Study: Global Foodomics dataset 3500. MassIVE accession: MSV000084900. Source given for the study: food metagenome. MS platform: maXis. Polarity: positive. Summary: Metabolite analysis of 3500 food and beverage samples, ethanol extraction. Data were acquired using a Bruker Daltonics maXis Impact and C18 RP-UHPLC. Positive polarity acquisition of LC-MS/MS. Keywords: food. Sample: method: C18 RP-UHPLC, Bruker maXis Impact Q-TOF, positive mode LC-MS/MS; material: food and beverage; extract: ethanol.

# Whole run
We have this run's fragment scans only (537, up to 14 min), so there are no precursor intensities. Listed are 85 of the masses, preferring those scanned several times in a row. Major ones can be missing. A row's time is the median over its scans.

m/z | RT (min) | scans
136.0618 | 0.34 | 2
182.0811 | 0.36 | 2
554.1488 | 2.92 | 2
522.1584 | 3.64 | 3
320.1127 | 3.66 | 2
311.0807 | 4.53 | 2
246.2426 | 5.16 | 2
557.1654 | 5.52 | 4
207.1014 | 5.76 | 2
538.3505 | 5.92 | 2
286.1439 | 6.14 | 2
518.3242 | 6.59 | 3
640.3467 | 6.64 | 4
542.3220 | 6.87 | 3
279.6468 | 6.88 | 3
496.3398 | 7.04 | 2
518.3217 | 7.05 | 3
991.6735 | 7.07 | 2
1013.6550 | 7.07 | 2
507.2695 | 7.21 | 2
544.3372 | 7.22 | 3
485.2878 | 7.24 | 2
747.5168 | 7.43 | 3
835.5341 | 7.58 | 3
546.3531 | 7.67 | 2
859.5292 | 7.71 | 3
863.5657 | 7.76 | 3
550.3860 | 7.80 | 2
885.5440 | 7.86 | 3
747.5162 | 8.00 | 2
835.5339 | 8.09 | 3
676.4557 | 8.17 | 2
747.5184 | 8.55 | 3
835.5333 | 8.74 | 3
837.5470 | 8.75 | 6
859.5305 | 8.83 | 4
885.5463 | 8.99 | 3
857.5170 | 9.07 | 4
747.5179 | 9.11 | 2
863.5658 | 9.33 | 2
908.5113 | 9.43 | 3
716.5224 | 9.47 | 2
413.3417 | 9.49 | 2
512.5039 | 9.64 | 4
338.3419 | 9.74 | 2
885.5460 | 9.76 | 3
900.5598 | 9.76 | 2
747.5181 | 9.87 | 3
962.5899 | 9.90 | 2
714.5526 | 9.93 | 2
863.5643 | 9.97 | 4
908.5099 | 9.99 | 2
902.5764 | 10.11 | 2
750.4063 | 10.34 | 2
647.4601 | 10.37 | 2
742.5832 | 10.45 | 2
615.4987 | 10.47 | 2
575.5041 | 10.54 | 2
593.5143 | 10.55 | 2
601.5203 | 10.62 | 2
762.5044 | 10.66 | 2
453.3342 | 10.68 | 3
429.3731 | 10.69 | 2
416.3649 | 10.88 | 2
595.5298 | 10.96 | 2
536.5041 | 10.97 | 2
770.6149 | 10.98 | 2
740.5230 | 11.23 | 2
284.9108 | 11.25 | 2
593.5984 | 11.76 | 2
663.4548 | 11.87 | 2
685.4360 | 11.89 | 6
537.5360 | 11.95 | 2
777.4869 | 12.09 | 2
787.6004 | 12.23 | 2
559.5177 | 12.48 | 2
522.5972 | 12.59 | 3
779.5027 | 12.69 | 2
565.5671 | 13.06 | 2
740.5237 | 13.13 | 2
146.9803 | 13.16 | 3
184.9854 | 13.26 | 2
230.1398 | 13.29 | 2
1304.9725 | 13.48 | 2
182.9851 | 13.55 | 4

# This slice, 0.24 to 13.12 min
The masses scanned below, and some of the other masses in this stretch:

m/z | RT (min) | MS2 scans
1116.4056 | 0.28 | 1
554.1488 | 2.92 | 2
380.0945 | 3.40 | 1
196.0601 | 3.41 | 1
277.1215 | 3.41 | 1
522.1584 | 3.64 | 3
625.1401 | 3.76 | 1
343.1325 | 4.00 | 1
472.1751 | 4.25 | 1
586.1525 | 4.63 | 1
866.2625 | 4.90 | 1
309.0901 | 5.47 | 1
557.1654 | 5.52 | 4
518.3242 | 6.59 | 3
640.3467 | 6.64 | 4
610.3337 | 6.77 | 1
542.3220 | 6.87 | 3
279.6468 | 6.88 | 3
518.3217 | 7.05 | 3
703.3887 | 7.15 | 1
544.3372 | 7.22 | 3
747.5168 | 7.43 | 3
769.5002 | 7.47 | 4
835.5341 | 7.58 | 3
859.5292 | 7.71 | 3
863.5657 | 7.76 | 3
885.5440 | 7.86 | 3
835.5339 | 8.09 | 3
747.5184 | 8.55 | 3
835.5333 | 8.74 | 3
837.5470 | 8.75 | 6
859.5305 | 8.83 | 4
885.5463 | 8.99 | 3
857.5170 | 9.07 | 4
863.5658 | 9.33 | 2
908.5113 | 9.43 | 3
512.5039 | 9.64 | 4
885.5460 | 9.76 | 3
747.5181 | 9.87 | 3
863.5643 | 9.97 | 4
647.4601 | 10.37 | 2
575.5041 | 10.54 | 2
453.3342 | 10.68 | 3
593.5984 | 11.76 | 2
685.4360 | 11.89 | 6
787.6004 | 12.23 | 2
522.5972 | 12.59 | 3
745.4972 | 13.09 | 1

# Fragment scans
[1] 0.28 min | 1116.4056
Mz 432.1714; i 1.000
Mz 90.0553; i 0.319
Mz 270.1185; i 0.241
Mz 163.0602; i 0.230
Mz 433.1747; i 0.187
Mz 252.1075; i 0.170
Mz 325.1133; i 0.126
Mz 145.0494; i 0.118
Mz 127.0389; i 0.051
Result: Small ions: 127.0389 C6H7O3+, 90.0553 C3H8NO2+. No confident formula. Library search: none.

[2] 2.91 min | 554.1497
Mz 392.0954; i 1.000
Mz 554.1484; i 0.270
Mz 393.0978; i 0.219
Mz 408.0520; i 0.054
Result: Tentative composition C22H29NNaO14+. This scan alone may not settle the call. (p = 0.77)

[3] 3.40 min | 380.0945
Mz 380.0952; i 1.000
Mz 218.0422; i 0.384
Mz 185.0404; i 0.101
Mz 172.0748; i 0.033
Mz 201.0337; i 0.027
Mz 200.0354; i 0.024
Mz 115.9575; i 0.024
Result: Losses from the precursor: C6H10O5 to 218.0422. Fragment formulas: 218.0422 C9H9NNaO4+, 200.0354 C11H6NO3+. Tentatively HMBOA + O-Hex, COc1ccc2c(c1)OC(OC1OC(CO)C(O)C(O)C1O)C(=O)N2 or a related isomer (C15H19NO9, [M+Na]+). (p = 0.69)

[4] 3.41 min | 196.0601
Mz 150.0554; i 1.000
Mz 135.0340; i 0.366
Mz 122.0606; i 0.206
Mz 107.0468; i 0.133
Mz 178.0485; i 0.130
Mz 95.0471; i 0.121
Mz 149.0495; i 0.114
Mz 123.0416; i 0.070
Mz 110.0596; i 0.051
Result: Losses from the precursor: CH2O2 to 150.0554, C2H2O3 to 122.0606. Tentative composition C9H10NO4+. The call may need more than this one scan. (p = 0.81).
Ranked candidates for C9H9NO4 [M+H]+: 2-Hydroxy-7-methoxy-2H-1,4-benzoxazin-3(4H)-one, COc1ccc2c(c1)OC(O)C(=O)N2 21%; not listed 79%

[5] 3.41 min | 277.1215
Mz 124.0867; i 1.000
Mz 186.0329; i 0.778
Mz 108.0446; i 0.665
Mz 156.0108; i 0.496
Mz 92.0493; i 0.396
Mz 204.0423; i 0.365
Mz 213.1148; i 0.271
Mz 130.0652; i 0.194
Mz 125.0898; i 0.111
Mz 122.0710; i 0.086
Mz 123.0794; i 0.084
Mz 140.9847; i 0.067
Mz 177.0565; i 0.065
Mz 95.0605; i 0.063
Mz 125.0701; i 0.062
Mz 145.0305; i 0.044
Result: Small ions: 130.0652 C9H8N+, 124.0867 C6H10N3+, 122.0710 C6H8N3+, 95.0605 C5H7N2+, 92.0493 C6H6N+. No confident formula. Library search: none.

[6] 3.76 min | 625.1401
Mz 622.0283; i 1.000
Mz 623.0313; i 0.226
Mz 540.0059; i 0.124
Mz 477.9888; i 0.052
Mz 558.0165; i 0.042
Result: Tentative composition C27H29O17+. This scan alone may not settle the call. Some main peaks are unassigned, so the spectrum may be mixed.

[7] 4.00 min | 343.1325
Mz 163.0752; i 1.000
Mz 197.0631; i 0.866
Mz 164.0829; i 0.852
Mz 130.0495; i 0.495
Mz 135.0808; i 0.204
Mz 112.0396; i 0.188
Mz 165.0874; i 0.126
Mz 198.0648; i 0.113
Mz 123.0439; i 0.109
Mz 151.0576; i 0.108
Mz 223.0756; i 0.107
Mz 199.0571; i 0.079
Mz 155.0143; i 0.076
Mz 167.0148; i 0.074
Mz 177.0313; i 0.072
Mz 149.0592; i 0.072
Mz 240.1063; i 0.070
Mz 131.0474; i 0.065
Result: Small ions: 135.0808 C9H11O+, 123.0439 C7H7O2+, 112.0396 C5H6NO2+. No confident formula. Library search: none.

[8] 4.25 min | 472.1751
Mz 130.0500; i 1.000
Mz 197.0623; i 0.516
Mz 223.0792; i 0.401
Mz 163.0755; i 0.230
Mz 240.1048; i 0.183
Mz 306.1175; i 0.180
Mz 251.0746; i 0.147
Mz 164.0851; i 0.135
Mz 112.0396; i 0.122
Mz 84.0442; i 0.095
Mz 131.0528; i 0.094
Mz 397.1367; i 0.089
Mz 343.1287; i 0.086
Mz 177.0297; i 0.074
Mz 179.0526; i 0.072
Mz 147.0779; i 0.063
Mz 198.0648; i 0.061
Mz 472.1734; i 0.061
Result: Tentatively CC(C)(C)c1cc(O)c(SCC(NC(=O)CCC(N)C(=O)O)C(=O)NCC(=O)O)cc1O or a related isomer (C20H29N3O8S, [M+H]+). (p = 0.51). Likely class: Carboxylic acids and derivatives.
Ranked candidates for C20H29N3O8S [M+H]+: CC(C)(C)c1cc(O)c(SCC(NC(=O)CCC(N)C(=O)O)C(=O)NCC(=O)O)cc1O 12%; not listed 88%

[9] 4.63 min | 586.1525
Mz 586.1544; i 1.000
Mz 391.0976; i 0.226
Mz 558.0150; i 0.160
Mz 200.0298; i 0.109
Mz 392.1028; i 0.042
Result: The ion is C26H29NNaO13+. Another ion of the same compound would help confirm this.

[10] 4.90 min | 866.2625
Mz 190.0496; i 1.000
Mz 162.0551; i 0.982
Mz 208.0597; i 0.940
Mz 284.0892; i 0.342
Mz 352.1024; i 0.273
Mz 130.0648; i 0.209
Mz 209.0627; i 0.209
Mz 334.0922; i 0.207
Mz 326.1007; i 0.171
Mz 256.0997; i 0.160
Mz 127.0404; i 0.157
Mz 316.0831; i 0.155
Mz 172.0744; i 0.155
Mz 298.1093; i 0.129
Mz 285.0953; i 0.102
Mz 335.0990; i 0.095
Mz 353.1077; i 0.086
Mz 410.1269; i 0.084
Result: Small ions: 130.0648 C9H8N+. No confident formula. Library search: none.

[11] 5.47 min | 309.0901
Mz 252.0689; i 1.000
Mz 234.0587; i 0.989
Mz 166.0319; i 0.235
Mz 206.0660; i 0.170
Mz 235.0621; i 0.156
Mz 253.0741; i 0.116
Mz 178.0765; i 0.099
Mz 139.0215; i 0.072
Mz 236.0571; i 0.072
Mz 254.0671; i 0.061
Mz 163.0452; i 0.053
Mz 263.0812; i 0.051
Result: Losses from the precursor: C2H5NO2 to 234.0587. Likely formula C14H16N2O4S ([M+H]+, ion C14H17N2O4S+). (p = 0.71).
Ranked candidates for C14H16N2O4S [M+H]+: CN(C)c1cccc2c(S(=O)(=O)NCC(=O)O)cccc12 39%; not listed 61%

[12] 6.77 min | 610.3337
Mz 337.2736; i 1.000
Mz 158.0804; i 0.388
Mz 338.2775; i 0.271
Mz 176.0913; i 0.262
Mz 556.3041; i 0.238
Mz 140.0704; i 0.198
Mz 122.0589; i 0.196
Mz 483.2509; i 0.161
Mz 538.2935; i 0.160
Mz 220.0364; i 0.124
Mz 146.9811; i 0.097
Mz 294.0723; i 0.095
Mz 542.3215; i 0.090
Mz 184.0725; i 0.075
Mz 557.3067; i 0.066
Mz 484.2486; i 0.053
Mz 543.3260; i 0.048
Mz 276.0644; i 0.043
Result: Losses from the precursor: 3 H2O to 556.3041. Tentative composition C28H53NO11P+. (p = 0.66)

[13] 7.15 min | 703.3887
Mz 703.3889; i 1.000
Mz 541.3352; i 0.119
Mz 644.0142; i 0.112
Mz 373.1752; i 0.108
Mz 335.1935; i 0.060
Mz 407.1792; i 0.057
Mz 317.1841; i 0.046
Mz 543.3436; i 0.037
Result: Losses from the precursor: C6H10O5 to 541.3352. Tentative composition C34H56N4NaO10+. (p = 0.50)

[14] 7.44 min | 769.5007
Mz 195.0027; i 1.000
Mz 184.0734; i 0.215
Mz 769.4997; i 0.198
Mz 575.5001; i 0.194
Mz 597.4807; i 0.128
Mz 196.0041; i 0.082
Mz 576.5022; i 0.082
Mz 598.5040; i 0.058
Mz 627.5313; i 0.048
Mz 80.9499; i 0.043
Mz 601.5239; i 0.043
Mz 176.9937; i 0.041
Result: Fragments: 627.5313 C39H72NaO4+, 575.5001 C35H68NaO4+, 195.0027 C3H9NaO6P+. Tentative composition C40H75NaO10P+.

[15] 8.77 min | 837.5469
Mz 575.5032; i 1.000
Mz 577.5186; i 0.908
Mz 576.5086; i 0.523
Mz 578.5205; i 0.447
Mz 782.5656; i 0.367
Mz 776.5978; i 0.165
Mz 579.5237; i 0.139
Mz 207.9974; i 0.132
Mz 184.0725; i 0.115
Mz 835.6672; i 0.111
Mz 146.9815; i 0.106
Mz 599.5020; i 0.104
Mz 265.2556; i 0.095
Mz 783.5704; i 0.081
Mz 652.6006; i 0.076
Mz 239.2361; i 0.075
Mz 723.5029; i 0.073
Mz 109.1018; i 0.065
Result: Fragment formulas: 577.5186 C37H69O4+, 575.5032 C37H67O4+. Tentative composition C43H82O13P+. (p = 0.54)

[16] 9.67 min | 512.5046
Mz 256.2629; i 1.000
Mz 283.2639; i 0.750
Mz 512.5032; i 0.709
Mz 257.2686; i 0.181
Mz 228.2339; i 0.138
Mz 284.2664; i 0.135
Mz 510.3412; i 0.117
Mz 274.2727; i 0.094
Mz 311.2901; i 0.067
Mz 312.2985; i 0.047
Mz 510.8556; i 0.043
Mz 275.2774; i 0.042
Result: The ion is C32H66NO3+. This scan alone may not settle the call. (p = 0.94)

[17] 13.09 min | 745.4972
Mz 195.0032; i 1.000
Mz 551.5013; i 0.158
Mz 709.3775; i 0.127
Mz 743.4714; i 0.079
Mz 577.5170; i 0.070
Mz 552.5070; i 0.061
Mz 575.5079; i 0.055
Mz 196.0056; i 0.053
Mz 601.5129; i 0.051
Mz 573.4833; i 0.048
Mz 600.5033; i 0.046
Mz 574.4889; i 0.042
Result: Likely formula C38H75O10P ([M+Na]+, ion C38H75NaO10P+). (p = 0.88) Likely class: Glycerophospholipids.

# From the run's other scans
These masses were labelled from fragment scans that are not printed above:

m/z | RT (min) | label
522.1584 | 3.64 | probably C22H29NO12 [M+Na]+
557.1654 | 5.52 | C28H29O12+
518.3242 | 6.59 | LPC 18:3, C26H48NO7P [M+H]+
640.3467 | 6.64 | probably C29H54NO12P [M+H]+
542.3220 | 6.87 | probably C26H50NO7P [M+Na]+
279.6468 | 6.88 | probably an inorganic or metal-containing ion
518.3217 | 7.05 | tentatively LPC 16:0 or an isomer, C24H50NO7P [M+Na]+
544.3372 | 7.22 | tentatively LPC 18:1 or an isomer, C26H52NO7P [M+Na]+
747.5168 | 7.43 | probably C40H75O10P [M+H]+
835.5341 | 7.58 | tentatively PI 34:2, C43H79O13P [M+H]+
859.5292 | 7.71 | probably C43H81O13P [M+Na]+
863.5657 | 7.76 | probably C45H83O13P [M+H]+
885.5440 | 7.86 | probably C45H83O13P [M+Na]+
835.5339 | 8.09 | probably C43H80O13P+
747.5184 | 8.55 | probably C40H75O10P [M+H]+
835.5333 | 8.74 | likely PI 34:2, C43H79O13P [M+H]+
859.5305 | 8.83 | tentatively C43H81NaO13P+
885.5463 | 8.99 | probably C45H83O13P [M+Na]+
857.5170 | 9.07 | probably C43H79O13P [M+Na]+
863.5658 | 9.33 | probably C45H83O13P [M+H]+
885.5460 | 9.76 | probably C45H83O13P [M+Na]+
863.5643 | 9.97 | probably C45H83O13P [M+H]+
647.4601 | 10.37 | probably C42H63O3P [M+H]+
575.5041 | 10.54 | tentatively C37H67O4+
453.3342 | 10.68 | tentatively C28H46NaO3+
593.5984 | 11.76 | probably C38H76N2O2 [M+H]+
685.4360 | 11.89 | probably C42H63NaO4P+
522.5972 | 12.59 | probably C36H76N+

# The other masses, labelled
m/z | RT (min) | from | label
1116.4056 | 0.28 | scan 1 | unknown
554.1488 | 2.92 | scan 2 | tentatively C22H29NNaO14+
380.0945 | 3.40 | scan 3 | tentatively HMBOA + O-Hex or an isomer, C15H19NO9 [M+Na]+
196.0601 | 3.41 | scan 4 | tentatively C9H10NO4+
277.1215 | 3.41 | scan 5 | unknown
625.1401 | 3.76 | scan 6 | tentatively C27H29O17+ (the spectrum may be mixed)
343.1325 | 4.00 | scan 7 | unknown
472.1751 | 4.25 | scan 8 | tentatively CC(C)(C)c1cc(O)c(SCC(NC(=O)CCC(N)C(=O)O)C(=O)NCC(=O)O)cc1O or an isomer, C20H29N3O8S [M+H]+
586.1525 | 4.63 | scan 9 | probably C26H29NNaO13+
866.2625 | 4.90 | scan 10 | unknown
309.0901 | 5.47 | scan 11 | probably C14H16N2O4S [M+H]+
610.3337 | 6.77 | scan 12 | tentatively C28H53NO11P+
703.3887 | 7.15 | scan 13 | tentatively C34H56N4NaO10+
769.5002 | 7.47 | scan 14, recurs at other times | tentatively C40H75NaO10P+ (perhaps background, or a peak's tail)
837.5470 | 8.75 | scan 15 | tentatively C43H82O13P+
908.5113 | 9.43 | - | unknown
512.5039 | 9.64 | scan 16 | probably C32H66NO3+
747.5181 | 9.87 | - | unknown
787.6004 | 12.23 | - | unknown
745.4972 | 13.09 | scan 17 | probably C38H75O10P [M+Na]+